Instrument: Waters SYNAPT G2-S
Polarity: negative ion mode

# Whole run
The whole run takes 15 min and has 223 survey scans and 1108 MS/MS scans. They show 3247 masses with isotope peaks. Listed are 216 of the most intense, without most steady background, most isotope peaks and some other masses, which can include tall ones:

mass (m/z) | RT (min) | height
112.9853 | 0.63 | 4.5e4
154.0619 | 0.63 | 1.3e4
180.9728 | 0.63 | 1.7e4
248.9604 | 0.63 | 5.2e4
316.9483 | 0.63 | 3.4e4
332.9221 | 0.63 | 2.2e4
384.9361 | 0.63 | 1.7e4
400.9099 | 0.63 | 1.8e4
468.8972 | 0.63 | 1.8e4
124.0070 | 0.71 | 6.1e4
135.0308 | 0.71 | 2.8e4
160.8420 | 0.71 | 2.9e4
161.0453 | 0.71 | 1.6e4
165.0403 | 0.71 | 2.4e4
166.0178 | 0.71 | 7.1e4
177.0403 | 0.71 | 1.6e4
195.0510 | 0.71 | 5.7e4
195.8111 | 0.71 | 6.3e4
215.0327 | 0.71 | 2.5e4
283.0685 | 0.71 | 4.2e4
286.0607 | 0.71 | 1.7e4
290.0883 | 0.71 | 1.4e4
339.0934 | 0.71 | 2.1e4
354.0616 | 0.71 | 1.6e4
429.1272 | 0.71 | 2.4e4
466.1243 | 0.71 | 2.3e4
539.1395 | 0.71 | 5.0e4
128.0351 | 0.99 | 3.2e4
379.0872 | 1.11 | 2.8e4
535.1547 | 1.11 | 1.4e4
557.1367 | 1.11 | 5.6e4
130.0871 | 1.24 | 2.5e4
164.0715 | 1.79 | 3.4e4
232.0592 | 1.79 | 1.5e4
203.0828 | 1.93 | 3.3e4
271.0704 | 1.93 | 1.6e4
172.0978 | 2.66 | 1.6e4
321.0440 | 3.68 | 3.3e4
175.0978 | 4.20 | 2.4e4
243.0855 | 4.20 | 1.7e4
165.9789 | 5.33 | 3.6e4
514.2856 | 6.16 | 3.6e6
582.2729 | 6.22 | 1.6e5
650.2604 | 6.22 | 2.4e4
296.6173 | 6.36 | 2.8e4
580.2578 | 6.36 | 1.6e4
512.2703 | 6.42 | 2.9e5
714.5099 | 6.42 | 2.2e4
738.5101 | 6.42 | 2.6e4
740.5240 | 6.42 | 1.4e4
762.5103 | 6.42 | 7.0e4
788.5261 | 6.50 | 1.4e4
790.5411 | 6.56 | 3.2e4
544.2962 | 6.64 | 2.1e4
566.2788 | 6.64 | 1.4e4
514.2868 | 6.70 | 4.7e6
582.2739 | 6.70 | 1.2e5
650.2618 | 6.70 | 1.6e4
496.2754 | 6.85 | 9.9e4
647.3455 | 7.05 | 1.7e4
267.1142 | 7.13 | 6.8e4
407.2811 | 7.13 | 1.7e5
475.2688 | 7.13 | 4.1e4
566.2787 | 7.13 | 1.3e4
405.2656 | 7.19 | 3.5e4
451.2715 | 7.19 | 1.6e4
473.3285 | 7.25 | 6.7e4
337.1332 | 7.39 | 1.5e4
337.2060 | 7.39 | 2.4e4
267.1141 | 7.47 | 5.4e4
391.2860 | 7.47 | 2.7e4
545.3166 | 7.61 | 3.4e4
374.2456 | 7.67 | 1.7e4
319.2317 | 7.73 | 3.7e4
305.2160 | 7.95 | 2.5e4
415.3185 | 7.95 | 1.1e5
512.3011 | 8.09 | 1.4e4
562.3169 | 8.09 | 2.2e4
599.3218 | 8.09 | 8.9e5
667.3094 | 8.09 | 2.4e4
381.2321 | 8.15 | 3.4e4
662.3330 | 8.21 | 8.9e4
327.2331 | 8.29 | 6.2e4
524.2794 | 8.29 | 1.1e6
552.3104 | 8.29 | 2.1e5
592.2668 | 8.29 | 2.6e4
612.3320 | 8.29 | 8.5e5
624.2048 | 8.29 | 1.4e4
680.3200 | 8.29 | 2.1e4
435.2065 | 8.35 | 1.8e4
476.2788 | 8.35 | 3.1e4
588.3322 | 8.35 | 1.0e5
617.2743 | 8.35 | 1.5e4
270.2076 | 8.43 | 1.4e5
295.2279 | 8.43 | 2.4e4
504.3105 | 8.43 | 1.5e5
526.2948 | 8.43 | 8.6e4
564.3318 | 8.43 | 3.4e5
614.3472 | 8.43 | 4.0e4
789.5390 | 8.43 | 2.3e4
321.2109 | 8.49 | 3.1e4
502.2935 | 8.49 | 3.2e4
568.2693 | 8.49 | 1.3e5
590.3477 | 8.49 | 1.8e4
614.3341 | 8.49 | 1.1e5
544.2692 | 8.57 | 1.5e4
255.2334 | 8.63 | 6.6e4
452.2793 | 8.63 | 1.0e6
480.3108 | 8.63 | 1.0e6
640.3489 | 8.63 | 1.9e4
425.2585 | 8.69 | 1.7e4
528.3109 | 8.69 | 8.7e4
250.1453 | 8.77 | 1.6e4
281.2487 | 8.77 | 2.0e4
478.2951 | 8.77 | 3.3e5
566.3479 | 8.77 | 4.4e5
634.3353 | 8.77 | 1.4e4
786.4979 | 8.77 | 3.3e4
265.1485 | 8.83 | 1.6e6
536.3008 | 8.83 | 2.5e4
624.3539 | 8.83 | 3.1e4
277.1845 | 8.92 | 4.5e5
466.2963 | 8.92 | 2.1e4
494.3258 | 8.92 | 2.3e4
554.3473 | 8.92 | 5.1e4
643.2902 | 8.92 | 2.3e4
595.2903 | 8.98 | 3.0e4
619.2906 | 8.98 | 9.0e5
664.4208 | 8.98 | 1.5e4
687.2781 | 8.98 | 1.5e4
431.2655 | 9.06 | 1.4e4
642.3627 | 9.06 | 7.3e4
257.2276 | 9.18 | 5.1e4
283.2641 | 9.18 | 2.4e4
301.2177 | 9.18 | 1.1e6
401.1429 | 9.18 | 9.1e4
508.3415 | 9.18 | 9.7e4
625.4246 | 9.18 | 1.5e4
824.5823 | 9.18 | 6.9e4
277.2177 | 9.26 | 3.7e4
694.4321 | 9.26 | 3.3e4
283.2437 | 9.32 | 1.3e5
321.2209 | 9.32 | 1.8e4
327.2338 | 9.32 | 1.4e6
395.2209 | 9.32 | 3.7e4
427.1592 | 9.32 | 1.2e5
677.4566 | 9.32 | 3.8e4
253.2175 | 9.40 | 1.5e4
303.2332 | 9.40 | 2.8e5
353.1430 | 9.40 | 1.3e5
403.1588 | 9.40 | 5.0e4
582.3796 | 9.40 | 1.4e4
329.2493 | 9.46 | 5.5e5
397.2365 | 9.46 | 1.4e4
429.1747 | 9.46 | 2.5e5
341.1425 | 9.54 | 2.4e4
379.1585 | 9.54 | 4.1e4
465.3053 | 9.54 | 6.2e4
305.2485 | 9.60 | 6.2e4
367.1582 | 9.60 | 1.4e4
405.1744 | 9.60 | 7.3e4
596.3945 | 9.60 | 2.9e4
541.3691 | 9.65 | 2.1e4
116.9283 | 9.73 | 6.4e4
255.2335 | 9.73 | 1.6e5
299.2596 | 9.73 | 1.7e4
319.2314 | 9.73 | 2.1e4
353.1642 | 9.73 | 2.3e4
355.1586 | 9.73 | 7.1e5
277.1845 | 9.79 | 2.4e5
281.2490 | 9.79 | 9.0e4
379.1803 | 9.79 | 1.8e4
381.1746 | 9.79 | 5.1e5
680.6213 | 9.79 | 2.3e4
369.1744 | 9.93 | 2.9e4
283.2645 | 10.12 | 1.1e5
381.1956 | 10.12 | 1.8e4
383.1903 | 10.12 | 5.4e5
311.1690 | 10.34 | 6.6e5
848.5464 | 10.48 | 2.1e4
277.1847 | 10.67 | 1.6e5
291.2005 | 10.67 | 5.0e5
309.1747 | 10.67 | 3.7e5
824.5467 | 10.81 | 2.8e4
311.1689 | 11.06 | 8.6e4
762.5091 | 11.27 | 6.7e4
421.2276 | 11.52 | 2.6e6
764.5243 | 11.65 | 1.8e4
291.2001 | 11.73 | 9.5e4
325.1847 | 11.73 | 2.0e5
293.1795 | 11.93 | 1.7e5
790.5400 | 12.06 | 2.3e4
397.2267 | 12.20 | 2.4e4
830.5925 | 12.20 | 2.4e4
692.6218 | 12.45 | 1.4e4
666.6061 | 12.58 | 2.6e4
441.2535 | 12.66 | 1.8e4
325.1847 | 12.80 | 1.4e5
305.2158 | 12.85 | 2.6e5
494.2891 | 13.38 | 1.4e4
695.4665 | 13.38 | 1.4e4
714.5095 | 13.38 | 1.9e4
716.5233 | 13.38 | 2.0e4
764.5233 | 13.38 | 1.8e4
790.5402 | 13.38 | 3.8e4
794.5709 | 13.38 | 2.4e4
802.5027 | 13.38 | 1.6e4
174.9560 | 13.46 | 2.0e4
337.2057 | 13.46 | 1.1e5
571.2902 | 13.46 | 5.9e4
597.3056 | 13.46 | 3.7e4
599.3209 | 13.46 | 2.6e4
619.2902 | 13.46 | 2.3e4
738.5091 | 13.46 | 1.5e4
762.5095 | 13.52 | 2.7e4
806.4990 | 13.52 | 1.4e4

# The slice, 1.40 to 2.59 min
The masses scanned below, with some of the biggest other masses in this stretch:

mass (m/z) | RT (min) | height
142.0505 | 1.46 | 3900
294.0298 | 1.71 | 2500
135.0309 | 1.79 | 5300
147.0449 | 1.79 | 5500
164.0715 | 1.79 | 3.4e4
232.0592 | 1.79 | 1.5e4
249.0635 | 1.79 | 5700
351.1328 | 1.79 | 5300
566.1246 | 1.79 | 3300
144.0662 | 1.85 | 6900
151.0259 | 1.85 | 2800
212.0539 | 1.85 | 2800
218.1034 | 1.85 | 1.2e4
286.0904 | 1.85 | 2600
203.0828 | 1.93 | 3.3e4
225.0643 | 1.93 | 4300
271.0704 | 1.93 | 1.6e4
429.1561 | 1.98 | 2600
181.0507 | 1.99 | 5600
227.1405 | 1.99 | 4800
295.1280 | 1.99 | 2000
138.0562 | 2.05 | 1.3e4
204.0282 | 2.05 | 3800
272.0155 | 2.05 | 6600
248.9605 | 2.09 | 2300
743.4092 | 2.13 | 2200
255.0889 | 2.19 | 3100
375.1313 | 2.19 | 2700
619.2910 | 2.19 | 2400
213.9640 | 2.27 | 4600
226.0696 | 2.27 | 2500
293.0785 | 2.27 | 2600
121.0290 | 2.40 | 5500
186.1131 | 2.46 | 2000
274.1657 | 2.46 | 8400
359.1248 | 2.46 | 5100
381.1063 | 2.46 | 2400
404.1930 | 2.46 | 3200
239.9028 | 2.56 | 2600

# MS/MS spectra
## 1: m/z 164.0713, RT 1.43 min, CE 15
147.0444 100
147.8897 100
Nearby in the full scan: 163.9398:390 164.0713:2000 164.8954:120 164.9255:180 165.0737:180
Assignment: Ion formula probably C9H10NO2-. This scan alone may not settle the call.
Peaks: 147.0444 C9H7O2- (NH3 lost)

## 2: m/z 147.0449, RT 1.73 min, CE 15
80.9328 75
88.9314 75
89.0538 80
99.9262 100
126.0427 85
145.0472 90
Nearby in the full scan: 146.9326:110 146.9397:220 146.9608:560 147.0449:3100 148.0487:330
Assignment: The ion is C9H7O2-. Possibly formed in the source. Much of the strong signal is not assigned to this ion.

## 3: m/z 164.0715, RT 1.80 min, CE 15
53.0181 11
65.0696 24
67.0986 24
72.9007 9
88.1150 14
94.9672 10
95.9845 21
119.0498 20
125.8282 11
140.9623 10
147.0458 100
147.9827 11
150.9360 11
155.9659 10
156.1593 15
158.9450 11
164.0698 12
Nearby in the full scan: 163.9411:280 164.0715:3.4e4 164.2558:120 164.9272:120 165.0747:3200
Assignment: Ion formula probably C9H10NO2-. This scan alone may not settle the call. Much of the strong signal is not assigned to this ion.

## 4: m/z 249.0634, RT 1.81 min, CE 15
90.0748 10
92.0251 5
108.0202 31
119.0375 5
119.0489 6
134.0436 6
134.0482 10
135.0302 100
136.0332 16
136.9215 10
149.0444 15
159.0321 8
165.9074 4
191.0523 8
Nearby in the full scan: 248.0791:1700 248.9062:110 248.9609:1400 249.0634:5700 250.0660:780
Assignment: Likely formula C10H10N4O4 ([M-H]-, ion C10H9N4O4-).

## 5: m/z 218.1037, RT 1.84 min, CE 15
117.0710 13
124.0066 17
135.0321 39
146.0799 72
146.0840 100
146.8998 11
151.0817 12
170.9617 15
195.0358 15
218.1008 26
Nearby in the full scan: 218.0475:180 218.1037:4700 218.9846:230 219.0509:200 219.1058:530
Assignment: Likely formula C9H17NO5 ([M-H]-, ion C9H16NO5-). Much of the strong signal is not assigned to this ion.

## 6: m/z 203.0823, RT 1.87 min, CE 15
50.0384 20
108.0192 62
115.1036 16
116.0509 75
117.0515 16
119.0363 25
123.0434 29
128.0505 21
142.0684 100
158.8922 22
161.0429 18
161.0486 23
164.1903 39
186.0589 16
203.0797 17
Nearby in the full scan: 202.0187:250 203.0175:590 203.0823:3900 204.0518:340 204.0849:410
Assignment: Ion formula probably C11H11N2O2-. This scan alone may not settle the call. Much of the strong signal is not assigned to this ion.

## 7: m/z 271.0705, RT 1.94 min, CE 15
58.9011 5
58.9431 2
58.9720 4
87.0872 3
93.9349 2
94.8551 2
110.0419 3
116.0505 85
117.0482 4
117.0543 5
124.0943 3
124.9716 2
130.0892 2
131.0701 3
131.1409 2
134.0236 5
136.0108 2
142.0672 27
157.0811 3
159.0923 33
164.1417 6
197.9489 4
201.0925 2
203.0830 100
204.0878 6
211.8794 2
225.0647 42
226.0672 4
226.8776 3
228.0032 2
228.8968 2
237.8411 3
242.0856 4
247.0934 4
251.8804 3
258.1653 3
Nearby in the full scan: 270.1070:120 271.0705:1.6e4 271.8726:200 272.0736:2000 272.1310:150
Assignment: Ion formula probably C12H12N2NaO4-. Another ion of the same compound would help confirm this.
Peaks: 116.0505 C8H6N- (C4H6NNaO4 lost) | 142.0672 C10H8N- (C2H4NNaO4 lost) | 159.0923 C10H11N2- (C2HNaO4 lost) | 203.0830 C11H11N2O2- (CHNaO2 lost) | 225.0647 C11H10N2NaO2- (CH2O2 lost)

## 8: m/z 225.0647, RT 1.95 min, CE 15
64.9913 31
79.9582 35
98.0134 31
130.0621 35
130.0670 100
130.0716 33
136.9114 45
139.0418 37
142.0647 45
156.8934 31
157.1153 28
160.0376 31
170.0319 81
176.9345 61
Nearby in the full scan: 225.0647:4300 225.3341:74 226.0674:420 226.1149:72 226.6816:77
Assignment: Appears at about the same time as scan 7, which has this ion among its fragments, so it may be a piece formed before the scan. Going by this scan only: Ion formula probably C11H10N2NaO2-. Another ion of the same compound would help confirm this. Much of the strong signal is not assigned to this ion.

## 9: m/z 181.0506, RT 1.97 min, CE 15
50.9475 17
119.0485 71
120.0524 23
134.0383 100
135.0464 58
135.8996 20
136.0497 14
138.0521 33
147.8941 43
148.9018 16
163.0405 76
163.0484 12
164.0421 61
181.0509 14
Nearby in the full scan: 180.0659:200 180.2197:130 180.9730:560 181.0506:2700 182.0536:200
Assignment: The ion is C9H9O4-. Much of the strong signal is not assigned to this ion.

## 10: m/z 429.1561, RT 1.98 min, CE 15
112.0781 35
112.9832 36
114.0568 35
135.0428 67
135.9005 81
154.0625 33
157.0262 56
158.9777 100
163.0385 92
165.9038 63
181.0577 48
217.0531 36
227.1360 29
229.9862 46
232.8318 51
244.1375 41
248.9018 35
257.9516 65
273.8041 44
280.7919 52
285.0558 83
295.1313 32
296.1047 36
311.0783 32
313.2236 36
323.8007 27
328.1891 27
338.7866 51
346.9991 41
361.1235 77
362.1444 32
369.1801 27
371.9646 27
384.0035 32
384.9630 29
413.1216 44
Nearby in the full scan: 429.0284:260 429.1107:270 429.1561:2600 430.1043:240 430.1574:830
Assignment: No confident match or formula.

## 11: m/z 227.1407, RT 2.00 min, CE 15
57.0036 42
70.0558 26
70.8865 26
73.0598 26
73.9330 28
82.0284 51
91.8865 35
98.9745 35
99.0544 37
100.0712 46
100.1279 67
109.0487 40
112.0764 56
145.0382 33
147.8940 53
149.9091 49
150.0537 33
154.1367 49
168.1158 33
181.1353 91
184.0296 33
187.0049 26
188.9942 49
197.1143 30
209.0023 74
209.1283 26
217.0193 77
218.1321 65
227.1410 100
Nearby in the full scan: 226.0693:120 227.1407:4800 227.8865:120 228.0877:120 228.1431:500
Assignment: Ion formula probably C11H19N2O3-. Much of the strong signal is not assigned to this ion.

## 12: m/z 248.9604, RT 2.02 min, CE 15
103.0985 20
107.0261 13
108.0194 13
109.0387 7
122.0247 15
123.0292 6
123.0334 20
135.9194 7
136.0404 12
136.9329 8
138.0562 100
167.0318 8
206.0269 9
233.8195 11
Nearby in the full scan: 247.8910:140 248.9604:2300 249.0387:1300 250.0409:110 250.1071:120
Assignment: Unknown. The spectrum may be mixed.

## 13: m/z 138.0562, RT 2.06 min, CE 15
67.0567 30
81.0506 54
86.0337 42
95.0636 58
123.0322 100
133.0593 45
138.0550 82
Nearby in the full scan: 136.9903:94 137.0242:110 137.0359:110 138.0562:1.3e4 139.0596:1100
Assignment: Likely formula C7H9NO2 ([M-H]-, ion C7H8NO2-).

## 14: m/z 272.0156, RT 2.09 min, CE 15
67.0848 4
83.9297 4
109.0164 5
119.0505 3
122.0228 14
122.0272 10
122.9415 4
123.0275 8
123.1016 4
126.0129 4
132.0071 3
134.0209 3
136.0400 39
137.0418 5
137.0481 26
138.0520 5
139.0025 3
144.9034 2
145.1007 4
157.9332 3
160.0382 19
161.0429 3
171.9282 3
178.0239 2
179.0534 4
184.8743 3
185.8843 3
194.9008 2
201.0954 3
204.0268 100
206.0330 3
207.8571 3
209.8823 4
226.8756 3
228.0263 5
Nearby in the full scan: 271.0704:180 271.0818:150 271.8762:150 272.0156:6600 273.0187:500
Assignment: Ranked ion formulas (unconfirmed): C8H6N3O8- 0.33.

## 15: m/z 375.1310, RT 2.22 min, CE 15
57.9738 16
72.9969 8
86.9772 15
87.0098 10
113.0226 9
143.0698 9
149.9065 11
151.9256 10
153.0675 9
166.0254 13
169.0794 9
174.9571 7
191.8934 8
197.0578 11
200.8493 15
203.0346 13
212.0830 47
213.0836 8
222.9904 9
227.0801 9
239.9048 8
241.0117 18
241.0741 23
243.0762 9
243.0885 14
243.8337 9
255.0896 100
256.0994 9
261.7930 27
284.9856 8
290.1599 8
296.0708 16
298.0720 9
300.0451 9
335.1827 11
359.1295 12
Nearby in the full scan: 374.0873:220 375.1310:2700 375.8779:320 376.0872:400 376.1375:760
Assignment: Tentatively Riboflavin, Cc1cc2nc3c(=O)[nH]c(=O)nc-3n(CC(O)C(O)C(O)CO)c2cc1C (C17H20N4O6, [M-H]-). Likely class: Pteridines and derivatives.
Peaks: 153.0675 C7H9N2O2- | 166.0254 C6H4N3O3- | 197.0578 C8H9N2O4- (C9H10N2O2 lost) | 203.0346 C11H7O4- (C6H12N4O2 lost) | 212.0830 C12H10N3O- (C5H9NO5 lost) | 241.0741 C12H9N4O2- (C5H10O4 lost) | 243.0885 C12H11N4O2- (C5H8O4 lost) | 255.0896 C13H11N4O2- (C4H8O4 lost) | 298.0720 C16H12NO5- (CH7N3O lost)
Chance of each structure for C17H20N4O6 [M-H]-: Riboflavin, Cc1cc2nc3c(=O)[nH]c(=O)nc-3n(CC(O)C(O)C(O)CO)c2cc1C, p=0.58 | not listed, p=0.42

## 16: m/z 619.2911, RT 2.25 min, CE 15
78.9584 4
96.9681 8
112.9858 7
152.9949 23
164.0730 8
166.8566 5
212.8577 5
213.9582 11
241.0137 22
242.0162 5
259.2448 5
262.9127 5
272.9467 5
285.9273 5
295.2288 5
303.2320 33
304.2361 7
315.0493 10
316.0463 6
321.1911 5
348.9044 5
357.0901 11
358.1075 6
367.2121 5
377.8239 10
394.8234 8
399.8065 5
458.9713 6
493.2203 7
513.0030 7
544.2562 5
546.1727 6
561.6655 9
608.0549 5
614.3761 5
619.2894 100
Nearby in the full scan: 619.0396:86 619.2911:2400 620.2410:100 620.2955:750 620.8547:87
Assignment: Likely the lipid LPI 20:4 (C29H49O12P, [M-H]-).

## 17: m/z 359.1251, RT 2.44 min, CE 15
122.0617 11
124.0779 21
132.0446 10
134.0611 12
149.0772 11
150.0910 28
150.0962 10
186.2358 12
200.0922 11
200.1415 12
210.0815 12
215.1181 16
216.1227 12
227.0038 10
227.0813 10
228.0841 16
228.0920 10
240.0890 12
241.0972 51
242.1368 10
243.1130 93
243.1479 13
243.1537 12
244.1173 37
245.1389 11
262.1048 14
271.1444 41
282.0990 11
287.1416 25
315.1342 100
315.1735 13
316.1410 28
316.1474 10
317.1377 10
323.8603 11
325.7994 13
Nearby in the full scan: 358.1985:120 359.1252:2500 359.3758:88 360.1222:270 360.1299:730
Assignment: Ion formula probably C18H19N2O6-.

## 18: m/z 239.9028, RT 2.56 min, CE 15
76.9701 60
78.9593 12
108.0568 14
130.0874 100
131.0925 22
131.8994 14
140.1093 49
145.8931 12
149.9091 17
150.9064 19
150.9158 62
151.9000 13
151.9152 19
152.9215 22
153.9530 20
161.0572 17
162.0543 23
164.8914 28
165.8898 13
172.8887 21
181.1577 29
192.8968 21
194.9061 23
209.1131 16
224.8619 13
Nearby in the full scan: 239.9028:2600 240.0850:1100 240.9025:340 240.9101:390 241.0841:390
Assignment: No confident match or formula.

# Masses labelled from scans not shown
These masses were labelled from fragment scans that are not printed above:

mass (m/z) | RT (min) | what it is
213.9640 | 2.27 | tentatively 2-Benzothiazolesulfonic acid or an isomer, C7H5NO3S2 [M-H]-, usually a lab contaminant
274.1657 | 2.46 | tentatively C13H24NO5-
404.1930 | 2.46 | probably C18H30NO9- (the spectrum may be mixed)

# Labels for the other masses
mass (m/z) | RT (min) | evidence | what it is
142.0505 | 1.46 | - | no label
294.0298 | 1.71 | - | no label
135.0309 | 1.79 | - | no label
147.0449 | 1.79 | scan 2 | probably C9H7O2- (the spectrum may be mixed)
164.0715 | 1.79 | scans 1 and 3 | tentatively C9H10NO2-, which with 232.0592 and 351.1328 fits [M-H]- of C9H11NO2
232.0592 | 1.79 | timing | probably [M-H+HCOONa]- of the molecule that gives 164.0715 (tentatively C9H11NO2)
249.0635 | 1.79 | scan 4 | probably C10H10N4O4 [M-H]-
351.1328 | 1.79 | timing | probably [2M+Na-2H]- of the molecule that gives 164.0715 (tentatively C9H11NO2)
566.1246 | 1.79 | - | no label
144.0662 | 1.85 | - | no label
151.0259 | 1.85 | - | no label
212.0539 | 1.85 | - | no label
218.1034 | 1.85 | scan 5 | probably C9H17NO5 [M-H]- (the spectrum may be mixed)
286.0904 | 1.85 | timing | probably [M-H+HCOONa]- of the molecule that gives 218.1034 (C9H17NO5)
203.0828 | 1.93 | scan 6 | tentatively C11H11N2O2- (the spectrum may be mixed)
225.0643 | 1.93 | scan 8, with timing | C11H10N2NaO2-, probably an in-source fragment of the molecule that gives 271.0704 (tentatively C12H12N2NaO4-)
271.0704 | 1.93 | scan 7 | tentatively C12H12N2NaO4-
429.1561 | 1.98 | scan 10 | no label
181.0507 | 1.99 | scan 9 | probably C9H9O4- (the spectrum may be mixed)
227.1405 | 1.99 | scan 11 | tentatively C11H19N2O3- (the spectrum may be mixed)
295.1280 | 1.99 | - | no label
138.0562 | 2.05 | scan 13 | probably C7H9NO2 [M-H]-
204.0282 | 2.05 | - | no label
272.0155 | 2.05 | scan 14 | no label
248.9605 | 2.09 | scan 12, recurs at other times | no label (perhaps background, or a peak's tail)
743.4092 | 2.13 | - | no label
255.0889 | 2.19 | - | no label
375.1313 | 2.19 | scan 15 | tentatively Riboflavin, C17H20N4O6 [M-H]-
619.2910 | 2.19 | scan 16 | likely LPI 20:4, C29H49O12P [M-H]-
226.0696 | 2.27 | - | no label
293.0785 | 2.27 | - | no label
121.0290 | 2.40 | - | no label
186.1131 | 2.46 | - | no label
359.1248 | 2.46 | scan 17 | tentatively C18H19N2O6-
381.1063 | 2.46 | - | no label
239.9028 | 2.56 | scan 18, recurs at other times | no label (perhaps background, or a peak's tail)

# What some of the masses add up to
- At 1.79 min, 3 masses probably come from one molecule, C9H11NO2: 164.0715 [M-H]-, 232.0592 [M-H+HCOONa]- and 351.1328 [2M+Na-2H]-.
- At 1.85 min, 2 masses probably come from one molecule, C9H17NO5: 218.1034 [M-H]- and 286.0904 [M-H+HCOONa]-.